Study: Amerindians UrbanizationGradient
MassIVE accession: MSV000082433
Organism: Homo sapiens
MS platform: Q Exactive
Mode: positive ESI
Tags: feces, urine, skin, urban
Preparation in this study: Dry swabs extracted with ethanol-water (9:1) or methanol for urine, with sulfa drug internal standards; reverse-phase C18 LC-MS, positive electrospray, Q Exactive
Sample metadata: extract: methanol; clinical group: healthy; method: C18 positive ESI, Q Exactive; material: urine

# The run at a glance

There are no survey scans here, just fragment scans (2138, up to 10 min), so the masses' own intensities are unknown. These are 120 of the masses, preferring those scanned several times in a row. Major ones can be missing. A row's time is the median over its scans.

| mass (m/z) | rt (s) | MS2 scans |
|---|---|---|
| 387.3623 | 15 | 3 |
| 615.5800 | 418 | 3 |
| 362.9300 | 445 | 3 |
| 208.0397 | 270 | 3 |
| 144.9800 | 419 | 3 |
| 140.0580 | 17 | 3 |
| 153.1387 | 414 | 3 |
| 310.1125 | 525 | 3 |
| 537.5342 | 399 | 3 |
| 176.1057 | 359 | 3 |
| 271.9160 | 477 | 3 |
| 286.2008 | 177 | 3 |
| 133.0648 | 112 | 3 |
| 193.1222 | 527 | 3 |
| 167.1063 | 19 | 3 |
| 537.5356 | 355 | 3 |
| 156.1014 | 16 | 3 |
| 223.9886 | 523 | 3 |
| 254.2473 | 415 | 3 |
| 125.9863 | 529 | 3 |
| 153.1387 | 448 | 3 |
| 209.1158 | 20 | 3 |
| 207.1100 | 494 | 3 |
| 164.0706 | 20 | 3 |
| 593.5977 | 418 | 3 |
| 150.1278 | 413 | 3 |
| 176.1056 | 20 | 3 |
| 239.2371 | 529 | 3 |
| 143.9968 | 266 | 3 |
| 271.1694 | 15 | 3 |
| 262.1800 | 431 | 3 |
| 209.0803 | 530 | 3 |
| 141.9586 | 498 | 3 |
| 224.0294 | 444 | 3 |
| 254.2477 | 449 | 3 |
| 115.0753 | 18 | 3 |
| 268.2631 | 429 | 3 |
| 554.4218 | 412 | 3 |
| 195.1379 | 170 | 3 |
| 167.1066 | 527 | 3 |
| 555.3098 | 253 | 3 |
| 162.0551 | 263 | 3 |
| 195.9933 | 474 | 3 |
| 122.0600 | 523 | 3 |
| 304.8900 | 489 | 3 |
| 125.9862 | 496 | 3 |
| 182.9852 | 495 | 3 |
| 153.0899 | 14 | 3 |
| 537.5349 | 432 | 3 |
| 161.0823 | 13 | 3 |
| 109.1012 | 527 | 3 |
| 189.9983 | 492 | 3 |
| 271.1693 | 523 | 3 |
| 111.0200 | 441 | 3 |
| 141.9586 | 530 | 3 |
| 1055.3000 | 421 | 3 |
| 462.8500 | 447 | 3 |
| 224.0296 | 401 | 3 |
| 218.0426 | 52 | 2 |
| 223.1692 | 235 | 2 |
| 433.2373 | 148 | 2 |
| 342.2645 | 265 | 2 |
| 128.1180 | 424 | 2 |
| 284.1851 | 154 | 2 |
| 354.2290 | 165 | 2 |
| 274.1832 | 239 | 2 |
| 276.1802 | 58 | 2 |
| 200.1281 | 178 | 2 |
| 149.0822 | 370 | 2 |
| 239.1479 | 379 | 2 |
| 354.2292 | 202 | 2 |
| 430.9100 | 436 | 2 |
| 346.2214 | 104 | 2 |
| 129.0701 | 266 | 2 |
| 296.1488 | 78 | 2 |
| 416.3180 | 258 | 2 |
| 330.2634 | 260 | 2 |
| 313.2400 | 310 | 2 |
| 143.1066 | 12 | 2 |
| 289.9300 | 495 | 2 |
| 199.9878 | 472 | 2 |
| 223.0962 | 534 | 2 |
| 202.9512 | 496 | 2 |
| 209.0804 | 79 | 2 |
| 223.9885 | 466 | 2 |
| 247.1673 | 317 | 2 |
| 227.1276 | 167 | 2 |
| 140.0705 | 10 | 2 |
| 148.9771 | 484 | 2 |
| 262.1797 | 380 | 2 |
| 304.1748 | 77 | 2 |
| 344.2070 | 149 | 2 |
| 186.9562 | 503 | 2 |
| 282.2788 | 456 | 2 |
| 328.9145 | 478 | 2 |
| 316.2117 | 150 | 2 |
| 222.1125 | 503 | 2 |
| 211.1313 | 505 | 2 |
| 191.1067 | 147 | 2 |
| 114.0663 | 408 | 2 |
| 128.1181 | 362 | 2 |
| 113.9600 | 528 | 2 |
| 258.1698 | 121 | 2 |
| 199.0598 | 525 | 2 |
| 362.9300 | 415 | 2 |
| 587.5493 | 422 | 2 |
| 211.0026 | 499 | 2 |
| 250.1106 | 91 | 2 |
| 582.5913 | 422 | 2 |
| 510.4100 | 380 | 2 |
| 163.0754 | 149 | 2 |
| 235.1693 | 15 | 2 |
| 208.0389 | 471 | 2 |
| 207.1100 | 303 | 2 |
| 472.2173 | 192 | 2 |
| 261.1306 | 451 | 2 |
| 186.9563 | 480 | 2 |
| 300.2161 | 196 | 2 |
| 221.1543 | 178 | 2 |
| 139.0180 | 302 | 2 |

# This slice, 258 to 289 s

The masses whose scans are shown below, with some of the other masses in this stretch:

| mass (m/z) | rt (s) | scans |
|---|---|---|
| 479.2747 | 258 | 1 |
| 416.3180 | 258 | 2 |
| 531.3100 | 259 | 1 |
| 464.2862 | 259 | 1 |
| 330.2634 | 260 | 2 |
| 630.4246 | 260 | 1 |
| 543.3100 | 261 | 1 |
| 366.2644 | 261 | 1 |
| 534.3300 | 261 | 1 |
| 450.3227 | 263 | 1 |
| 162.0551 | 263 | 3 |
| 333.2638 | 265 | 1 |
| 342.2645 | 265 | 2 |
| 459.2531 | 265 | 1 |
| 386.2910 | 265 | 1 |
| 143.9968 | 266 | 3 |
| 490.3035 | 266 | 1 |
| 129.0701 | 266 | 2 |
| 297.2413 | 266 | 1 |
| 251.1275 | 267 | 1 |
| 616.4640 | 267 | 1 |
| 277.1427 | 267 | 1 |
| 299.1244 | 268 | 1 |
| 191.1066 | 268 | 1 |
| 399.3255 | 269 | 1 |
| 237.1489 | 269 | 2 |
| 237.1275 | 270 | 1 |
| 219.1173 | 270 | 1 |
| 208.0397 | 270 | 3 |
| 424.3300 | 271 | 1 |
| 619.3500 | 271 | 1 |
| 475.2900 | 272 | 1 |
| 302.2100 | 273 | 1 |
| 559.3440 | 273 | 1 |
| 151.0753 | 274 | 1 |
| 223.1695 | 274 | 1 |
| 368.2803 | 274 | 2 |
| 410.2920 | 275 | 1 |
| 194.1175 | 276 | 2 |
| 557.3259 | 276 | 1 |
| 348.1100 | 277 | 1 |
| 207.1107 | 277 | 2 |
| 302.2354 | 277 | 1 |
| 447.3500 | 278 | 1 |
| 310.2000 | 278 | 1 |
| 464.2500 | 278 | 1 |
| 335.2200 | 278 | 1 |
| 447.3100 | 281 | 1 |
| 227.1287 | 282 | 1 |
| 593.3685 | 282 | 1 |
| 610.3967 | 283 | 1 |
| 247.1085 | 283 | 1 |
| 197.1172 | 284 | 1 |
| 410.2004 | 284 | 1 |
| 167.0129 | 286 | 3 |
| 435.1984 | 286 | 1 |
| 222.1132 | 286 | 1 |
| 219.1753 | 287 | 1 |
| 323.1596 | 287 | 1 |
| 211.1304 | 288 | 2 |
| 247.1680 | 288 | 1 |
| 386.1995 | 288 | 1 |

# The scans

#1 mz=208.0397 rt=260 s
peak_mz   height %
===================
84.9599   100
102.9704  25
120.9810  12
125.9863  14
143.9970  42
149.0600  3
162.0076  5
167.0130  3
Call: Reads as calcium adduct ion (CaC7H10N3O2+).

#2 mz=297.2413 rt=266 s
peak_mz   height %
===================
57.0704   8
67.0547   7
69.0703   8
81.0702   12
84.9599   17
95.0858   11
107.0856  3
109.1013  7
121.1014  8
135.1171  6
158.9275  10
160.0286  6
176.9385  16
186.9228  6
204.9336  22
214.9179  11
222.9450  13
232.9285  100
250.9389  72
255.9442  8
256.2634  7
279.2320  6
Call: Likely inorganic or metal-containing ion.

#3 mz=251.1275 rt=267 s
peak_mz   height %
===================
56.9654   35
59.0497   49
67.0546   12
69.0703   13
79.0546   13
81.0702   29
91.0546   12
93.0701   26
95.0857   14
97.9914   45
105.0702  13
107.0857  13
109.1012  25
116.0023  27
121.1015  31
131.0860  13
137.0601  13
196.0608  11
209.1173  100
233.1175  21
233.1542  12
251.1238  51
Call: Precursor loses H2O to 233.1175, C2H2O to 209.1173, C6H10O4 to 105.0702. Fragments with one fitting formula: 131.0860 C10H11+, 121.1015 C9H13+, 109.1012 C8H13+, 107.0857 C8H11+, 105.0702 C8H9+, 95.0857 C7H11+, 93.0701 C7H9+, 91.0546 C7H7+, 81.0702 C6H9+, 79.0546 C6H7+, 69.0703 C5H9+, 67.0546 C5H7+, 59.0497 C3H7O+.

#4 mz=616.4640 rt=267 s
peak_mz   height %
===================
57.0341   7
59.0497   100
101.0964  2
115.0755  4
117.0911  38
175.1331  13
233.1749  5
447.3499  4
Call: [M+NH4]+ of C30H62O11, probably PPG (10), CC(O)COC(C)COC(C)COC(C)COC(C)COC(C)COC(C)COC(C)COC(C)COC(C)CO.
Chance of each structure for C30H62O11 [M+NH4]+: 0.81 PPG (10), CC(O)COC(C)COC(C)COC(C)COC(C)COC(C)COC(C)COC(C)COC(C)COC(C)CO | 0.06 CC(O)COC(C)COC(C)COC(C)COC(C)COCC(C)OCC(C)OCC(C)OCC(C)OCC(C)O | 0.13 other
Annotated peaks: 57.0341: C3H5O+ | 59.0497: C3H7O+ | 117.0911: C6H13O2+ | 175.1331: C9H19O3+ | 233.1749: C12H25O4+

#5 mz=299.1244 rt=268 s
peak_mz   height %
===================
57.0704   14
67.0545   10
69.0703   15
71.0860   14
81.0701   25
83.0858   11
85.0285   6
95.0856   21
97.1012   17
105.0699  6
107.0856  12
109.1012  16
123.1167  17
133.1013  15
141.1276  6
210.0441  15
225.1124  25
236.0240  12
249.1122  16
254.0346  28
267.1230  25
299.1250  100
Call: Best ion formula, uncertain: C16H20NaO4+. Another ion of the same compound would help confirm this.
Annotated peaks: 57.0704: C4H9+ | 67.0545: C5H7+ | 69.0703: C5H9+ | 71.0860: C5H11+ | 81.0701: C6H9+ | 83.0858: C6H11+ | 85.0285: C4H5O2+ | 95.0856: C7H11+ | 97.1012: C7H13+ | 105.0699: C8H9+ loss of C8H11NaO4 | 107.0856: C8H11+ loss of C8H9NaO4 | 109.1012: C8H13+ loss of C8H7NaO4 | 123.1167: C9H15+ loss of C7H5NaO4 | 133.1013: C10H13+ loss of C6H7NaO4 | 141.1276: C9H17O+ loss of C7H3NaO3 | 225.1124: C12H17O4+ loss of C4H3Na | 249.1122: C14H17O4+ loss of C2H3Na | 299.1250: C16H20NaO4+ (precursor)

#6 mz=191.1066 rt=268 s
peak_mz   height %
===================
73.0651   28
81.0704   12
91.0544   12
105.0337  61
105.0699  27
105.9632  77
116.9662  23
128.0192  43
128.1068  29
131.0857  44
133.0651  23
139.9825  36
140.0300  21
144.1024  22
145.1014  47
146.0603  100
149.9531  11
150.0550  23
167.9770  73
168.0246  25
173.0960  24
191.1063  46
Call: Best ion formula, uncertain: C12H15O2+. Some main peaks are unassigned, so the spectrum may be mixed.

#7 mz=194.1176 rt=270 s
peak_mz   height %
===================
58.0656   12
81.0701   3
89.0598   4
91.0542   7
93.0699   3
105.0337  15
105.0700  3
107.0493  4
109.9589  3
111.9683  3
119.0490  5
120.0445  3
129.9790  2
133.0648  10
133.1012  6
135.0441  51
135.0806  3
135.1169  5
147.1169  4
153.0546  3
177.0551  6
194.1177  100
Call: Best ion formula, uncertain: C11H16NO2+.
Annotated peaks: 58.0656: C3H8N+ loss of C8H8O2 | 81.0701: C6H9+ loss of C5H7NO2 | 91.0542: C7H7+ loss of C4H9NO2 | 93.0699: C7H9+ loss of C4H7NO2 | 105.0337: C7H5O+ loss of C4H11NO | 105.0700: C8H9+ loss of C3H7NO2 | 107.0493: C7H7O+ loss of C4H9NO | 119.0490: C8H7O+ loss of C3H9NO | 120.0445: C7H6NO+ loss of C4H10O | 133.0648: C9H9O+ loss of C2H7NO | 133.1012: C10H13+ loss of CH3NO2 | 135.0441: C8H7O2+ loss of C3H9N | 135.0806: C9H11O+ loss of C2H5NO | 135.1169: C10H15+ loss of CHNO2 | 194.1177: C11H16NO2+ (precursor)

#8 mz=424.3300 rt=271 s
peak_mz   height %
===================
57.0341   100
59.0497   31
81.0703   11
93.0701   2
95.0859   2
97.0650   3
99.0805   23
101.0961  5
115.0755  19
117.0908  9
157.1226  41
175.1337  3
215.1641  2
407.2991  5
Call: [M+NH4]+ of C21H42O7; best candidate, uncertain: C=CCOCC(C)OCC(C)OCC(C)OCC(C)OCC(C)OCC(C)O.
Chance of each structure for C21H42O7 [M+NH4]+: 0.61 C=CCOCC(C)OCC(C)OCC(C)OCC(C)OCC(C)OCC(C)O | 0.03 C=CCOC(C)COC(C)COC(C)COC(C)COC(C)COC(C)CO (in silico) | 0.36 other
Annotated peaks: 57.0341: C3H5O+ | 59.0497: C3H7O+ | 81.0703: C6H9+ | 99.0805: C6H11O+ | 101.0961: C6H13O+ | 115.0755: C6H11O2+ | 117.0908: C6H13O2+ | 157.1226: C9H17O2+ | 407.2991: C21H43O7+ loss of NH3

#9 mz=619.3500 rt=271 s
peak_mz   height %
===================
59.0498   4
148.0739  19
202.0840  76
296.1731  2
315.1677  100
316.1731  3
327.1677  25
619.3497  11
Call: [M+Na]+ of C33H48N4O6, probably Stercobilinogen, CCC1C(=O)NC(Cc2[nH]c(Cc3[nH]c(CC4NC(=O)C(C)C4CC)c(C)c3CCC(=O)O)c(CCC(=O)O)c2C)C1C.
Chance of each structure for C33H48N4O6 [M+Na]+: 0.77 Stercobilinogen, CCC1C(=O)NC(Cc2[nH]c(Cc3[nH]c(CC4NC(=O)C(C)C4CC)c(C)c3CCC(=O)O)c(CCC(=O)O)c2C)C1C | 0.23 other
Annotated peaks: 148.0739: C7H11NNaO+ | 202.0840: C10H13NNaO2+ | 619.3497: C33H48N4NaO6+ (precursor)

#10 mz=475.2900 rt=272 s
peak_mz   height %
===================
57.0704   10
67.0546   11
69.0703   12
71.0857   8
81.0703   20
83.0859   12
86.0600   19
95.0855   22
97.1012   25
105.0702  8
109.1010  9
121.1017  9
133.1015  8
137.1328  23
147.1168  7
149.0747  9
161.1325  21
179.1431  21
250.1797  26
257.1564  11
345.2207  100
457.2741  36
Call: Best ion formula, uncertain: C24H43O9+. Another ion of the same compound would help confirm this.

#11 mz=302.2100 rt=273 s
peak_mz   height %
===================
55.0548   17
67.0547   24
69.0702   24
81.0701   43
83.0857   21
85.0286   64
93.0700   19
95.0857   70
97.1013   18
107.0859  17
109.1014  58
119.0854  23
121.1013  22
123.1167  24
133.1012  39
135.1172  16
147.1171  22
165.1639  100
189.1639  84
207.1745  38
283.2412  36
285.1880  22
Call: Tentative formulas, best first: C19H28NO2+ 0.25. Fragments with one fitting formula: 165.1639 C12H21+, 147.1171 C11H15+, 135.1172 C10H15+, 133.1012 C10H13+, 123.1167 C9H15+, 121.1013 C9H13+, 119.0854 C9H11+, 109.1014 C8H13+, 107.0859 C8H11+, 97.1013 C7H13+, 95.0857 C7H11+, 93.0700 C7H9+, 85.0286 C4H5O2+, 83.0857 C6H11+, 81.0701 C6H9+, 69.0702 C5H9+, 67.0547 C5H7+, 55.0548 C4H7+.

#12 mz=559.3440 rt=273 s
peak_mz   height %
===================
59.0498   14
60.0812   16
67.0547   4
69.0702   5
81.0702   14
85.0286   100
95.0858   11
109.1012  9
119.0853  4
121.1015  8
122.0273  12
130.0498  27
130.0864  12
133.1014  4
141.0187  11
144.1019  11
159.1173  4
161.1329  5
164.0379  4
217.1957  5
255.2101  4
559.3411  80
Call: Fragments with one fitting formula: 130.0498 C5H8NO3+, 121.1015 C9H13+, 109.1012 C8H13+, 95.0858 C7H11+, 85.0286 C4H5O2+, 81.0702 C6H9+, 60.0812 C3H10N+, 59.0498 C3H7O+. Commonly read as 85.0286 (the acylcarnitine marker), though other structures fit.

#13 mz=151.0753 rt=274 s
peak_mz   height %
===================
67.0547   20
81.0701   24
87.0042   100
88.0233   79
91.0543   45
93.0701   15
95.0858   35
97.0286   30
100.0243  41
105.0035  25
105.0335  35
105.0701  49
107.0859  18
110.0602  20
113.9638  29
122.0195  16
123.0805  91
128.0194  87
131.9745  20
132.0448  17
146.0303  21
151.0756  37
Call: Ion formula C9H11O2+; adduct and structure open. Possibly formed in the source.

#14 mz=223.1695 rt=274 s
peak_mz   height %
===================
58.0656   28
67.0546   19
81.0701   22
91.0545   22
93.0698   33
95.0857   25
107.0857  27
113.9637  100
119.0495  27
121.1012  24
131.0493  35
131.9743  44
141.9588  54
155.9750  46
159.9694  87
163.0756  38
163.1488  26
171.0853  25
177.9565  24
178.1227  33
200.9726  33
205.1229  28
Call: Best ion formula, uncertain: C14H23O2+. Some main peaks are unassigned, so the spectrum may be mixed.

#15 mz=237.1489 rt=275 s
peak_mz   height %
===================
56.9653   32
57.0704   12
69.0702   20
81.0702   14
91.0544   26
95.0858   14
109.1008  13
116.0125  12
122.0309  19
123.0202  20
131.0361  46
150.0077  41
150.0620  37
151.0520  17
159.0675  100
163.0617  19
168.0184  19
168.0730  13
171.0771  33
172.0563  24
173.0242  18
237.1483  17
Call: Best ion formula, uncertain: C14H21O3+. Some main peaks are unassigned, so the spectrum may be mixed.

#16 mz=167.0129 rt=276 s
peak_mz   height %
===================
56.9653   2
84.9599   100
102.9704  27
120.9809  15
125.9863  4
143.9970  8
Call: Reads as calcium adduct ion (CaC5H7N2O2+).

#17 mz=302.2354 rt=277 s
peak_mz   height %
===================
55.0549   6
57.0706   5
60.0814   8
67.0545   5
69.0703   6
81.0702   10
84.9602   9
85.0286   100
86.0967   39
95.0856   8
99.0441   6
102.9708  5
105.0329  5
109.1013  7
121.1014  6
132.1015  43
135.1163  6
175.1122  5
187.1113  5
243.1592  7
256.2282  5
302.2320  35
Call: Fragments with one fitting formula: 109.1013 C8H13+, 95.0856 C7H11+, 86.0967 C5H12N+, 85.0286 C4H5O2+, 81.0702 C6H9+, 69.0703 C5H9+, 60.0814 C3H10N+, 55.0549 C4H7+. Commonly read as 86.0967 (leucine or isoleucine immonium), 85.0286 (the acylcarnitine marker), though other structures fit.

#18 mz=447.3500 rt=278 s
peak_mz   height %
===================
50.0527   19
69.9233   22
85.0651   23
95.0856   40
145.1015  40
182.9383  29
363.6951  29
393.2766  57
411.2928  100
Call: Fragments with one fitting formula: 145.1015 C11H13+, 95.0856 C7H11+, 85.0651 C5H9O+.

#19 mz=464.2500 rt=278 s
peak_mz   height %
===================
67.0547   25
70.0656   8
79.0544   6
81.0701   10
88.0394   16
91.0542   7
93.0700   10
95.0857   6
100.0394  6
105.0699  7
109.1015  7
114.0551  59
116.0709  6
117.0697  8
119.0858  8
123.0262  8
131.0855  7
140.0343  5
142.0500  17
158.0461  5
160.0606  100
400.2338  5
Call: Fragments with one fitting formula: 142.0500 C6H8NO3+, 131.0855 C10H11+, 119.0858 C9H11+, 117.0697 C9H9+, 116.0709 C5H10NO2+, 114.0551 C5H8NO2+, 109.1015 C8H13+, 105.0699 C8H9+, 100.0394 C4H6NO2+, 95.0857 C7H11+, 93.0700 C7H9+, 91.0542 C7H7+, 88.0394 C3H6NO2+, 81.0701 C6H9+, 79.0544 C6H7+, 70.0656 C4H8N+, 67.0547 C5H7+.

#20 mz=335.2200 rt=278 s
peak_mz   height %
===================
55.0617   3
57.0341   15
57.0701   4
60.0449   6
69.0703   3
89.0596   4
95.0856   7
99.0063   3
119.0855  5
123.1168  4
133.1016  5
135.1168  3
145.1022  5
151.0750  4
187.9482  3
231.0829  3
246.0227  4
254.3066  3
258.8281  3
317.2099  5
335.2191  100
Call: Precursor loses H2O to 317.2099. Fragments with one fitting formula: 135.1168 C10H15+, 133.1016 C10H13+, 123.1168 C9H15+, 119.0855 C9H11+, 95.0856 C7H11+, 89.0596 C4H9O2+, 69.0703 C5H9+, 60.0449 C2H6NO+, 57.0701 C4H9+, 57.0341 C3H5O+. Commonly read as 89.0596 (polyethylene glycol unit), though other structures fit.

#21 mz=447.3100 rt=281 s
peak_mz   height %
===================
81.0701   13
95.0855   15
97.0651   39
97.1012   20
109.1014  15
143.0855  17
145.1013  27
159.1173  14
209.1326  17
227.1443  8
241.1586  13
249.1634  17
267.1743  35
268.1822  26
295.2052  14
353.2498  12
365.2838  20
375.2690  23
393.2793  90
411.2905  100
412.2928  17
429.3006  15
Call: C27H43O5+; most likely C27H42O5 as [M+H]+. No structure assigned. Likely class: Steroids and steroid derivatives.
Chance of each structure for C27H42O5 [M+H]+: 0.35 7alpha,12alpha-dihydroxy-3-oxocholest-4-en-27-oic acid, CC(CCCC(C)C1CCC2C3C(O)CC4=CC(=O)CCC4(C)C3CC(O)C12C)C(=O)O | 0.07 CC(CCC(O)C(C)C(=O)O)C1CCC2C3C(O)CC4=CC(=O)CCC4(C)C3CCC12C | 0.58 other
Annotated peaks: 81.0701: C6H9+ | 95.0855: C7H11+ | 97.0651: C6H9O+ | 97.1012: C7H13+ | 109.1014: C8H13+ | 143.0855: C11H11+ | 145.1013: C11H13+ | 159.1173: C12H15+ | 209.1326: C16H17+ | 227.1443: C16H19O+ | 241.1586: C17H21O+ | 268.1822: C19H24O+• | 353.2498: C24H33O2+ | 365.2838: C26H37O+ | 375.2690: C27H35O+ | 393.2793: C27H37O2+ loss of 3 H2O | 411.2905: C27H39O3+ loss of 2 H2O | 429.3006: C27H41O4+ loss of H2O

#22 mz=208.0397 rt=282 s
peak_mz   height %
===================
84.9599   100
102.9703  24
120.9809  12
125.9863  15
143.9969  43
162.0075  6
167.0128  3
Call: Reads as calcium adduct ion (CaC7H10N3O2+).

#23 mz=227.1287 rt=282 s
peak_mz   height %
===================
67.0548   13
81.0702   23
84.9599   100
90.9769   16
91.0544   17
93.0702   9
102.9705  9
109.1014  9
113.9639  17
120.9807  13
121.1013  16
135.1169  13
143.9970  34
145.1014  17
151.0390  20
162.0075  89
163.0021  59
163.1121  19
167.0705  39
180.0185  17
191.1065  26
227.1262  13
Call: Best ion formula, uncertain: C12H19O4+. A better scan would help confirm this. Some main peaks are unassigned, so the spectrum may be mixed.

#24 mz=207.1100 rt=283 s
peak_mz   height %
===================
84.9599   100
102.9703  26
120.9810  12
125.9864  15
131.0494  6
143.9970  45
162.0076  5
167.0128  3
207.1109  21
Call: Best ion formula, uncertain: C9H16N2NaO2+. Another ion of the same compound would help confirm this. Some main peaks are unassigned, so the spectrum may be mixed.

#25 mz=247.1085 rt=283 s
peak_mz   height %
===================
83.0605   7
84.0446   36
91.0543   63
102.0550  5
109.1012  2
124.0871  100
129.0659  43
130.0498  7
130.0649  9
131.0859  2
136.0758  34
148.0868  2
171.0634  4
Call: [M+H]+ of C13H14N2O3, probably Antineoplaston A10, O=C1CCC(NC(=O)Cc2ccccc2)C(=O)N1. Likely class: Carboxylic acids and derivatives.
Chance of each structure: 0.77 Antineoplaston A10, O=C1CCC(NC(=O)Cc2ccccc2)C(=O)N1 as [M+H]+ | 0.14 Phenylacetylglutamine, NC(=O)CCC(NC(=O)Cc1ccccc1)C(=O)O as [M+H-H2O]+ | 0.09 other
Annotated peaks: 83.0605: C4H7N2+ loss of C9H8O3 | 84.0446: C4H6NO+ loss of C9H9NO2 | 91.0543: C7H7+ benzyl/tropylium | 102.0550: C4H8NO2+ loss of C9H7NO | 129.0659: C5H9N2O2+ loss of C8H6O | 130.0498: C5H8NO3+ loss of C8H7N | 130.0649: C9H8N+ loss of C4H7NO3 | 136.0758: C8H10NO+ loss of C5H5NO2

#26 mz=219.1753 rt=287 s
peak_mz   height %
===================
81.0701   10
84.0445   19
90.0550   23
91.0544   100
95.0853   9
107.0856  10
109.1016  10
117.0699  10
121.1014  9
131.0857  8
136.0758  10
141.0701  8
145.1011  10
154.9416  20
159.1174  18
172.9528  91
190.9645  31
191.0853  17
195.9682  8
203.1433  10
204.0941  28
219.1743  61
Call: Ion formula C15H23O+; adduct and structure open.

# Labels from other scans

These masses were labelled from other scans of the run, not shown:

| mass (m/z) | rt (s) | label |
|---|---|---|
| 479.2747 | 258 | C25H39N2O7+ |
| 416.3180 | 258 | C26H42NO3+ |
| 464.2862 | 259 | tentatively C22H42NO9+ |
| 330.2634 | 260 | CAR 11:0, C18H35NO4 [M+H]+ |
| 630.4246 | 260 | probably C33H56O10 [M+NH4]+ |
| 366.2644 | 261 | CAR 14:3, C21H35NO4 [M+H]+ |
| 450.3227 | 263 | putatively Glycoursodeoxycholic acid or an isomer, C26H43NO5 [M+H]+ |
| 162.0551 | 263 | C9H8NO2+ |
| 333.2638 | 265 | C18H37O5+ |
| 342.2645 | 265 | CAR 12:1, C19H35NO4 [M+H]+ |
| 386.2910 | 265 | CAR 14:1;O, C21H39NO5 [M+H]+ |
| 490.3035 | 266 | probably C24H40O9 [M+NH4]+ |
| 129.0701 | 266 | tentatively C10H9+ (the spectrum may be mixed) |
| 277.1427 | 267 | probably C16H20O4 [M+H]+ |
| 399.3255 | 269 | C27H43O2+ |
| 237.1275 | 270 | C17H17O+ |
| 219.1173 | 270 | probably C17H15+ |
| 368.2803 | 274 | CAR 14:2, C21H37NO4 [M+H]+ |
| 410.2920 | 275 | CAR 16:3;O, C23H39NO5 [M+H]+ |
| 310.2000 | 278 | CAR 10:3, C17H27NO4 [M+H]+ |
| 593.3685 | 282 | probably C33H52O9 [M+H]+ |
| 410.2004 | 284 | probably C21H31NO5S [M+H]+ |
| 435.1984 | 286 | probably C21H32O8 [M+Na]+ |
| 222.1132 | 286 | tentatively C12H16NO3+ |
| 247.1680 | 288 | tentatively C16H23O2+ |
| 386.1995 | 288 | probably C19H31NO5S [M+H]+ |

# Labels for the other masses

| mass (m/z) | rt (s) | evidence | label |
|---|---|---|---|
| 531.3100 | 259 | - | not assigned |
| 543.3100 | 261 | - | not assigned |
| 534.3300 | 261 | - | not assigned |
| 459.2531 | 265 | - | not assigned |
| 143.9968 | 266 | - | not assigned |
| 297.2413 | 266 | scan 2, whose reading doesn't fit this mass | not assigned |
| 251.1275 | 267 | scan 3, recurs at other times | not assigned (perhaps background, or a peak's tail) |
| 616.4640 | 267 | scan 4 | likely PPG (10), C30H62O11 [M+NH4]+, usually a lab contaminant |
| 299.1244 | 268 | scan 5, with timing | probably [M+Na]+ of the molecule that gives 277.1427 (C16H20O4) |
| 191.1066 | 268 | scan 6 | tentatively C12H15O2+ (the spectrum may be mixed) |
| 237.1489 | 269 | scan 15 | tentatively C14H21O3+ (the spectrum may be mixed) |
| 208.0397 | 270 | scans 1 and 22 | probably a calcium adduct ion |
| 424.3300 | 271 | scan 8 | tentatively C=CCOCC(C)OCC(C)OCC(C)OCC(C)OCC(C)OCC(C)O, C21H42O7 [M+NH4]+, usually a lab contaminant |
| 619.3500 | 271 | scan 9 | likely Stercobilinogen, C33H48N4O6 [M+Na]+ |
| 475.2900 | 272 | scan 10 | tentatively C24H43O9+ |
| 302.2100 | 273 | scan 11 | not assigned |
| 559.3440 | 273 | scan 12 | not assigned |
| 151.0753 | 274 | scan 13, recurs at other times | probably C9H11O2+ (perhaps background, or a peak's tail) |
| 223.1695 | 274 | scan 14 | tentatively C14H23O2+ (the spectrum may be mixed) |
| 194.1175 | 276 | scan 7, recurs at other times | tentatively C11H16NO2+ (perhaps background, or a peak's tail) |
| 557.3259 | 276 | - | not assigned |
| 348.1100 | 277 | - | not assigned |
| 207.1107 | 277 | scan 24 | tentatively C9H16N2NaO2+ (the spectrum may be mixed) |
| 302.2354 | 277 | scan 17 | not assigned |
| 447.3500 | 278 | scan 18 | not assigned |
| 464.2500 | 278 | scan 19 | not assigned |
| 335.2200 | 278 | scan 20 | not assigned |
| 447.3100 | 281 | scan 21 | probably C27H42O5 [M+H]+ |
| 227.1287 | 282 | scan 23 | tentatively C12H19O4+ (the spectrum may be mixed) |
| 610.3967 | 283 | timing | probably [M+NH4]+ of the molecule that gives 593.3685 (C33H52O9) |
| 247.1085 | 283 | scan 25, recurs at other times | likely Antineoplaston A10, C13H14N2O3 [M+H]+ (perhaps background, or a peak's tail) |
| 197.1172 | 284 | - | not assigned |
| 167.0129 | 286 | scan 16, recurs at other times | probably a calcium adduct ion (perhaps background, or a peak's tail) |
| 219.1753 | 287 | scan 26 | probably C15H23O+ |
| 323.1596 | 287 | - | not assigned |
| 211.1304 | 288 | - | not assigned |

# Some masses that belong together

- At 267 s, 2 masses probably come from one molecule, C16H20O4: 277.1427 [M+H]+ and 299.1244 [M+Na]+.
- At 282 s, 2 masses probably come from one molecule, C33H52O9: 593.3685 [M+H]+ and 610.3967 [M+NH4]+.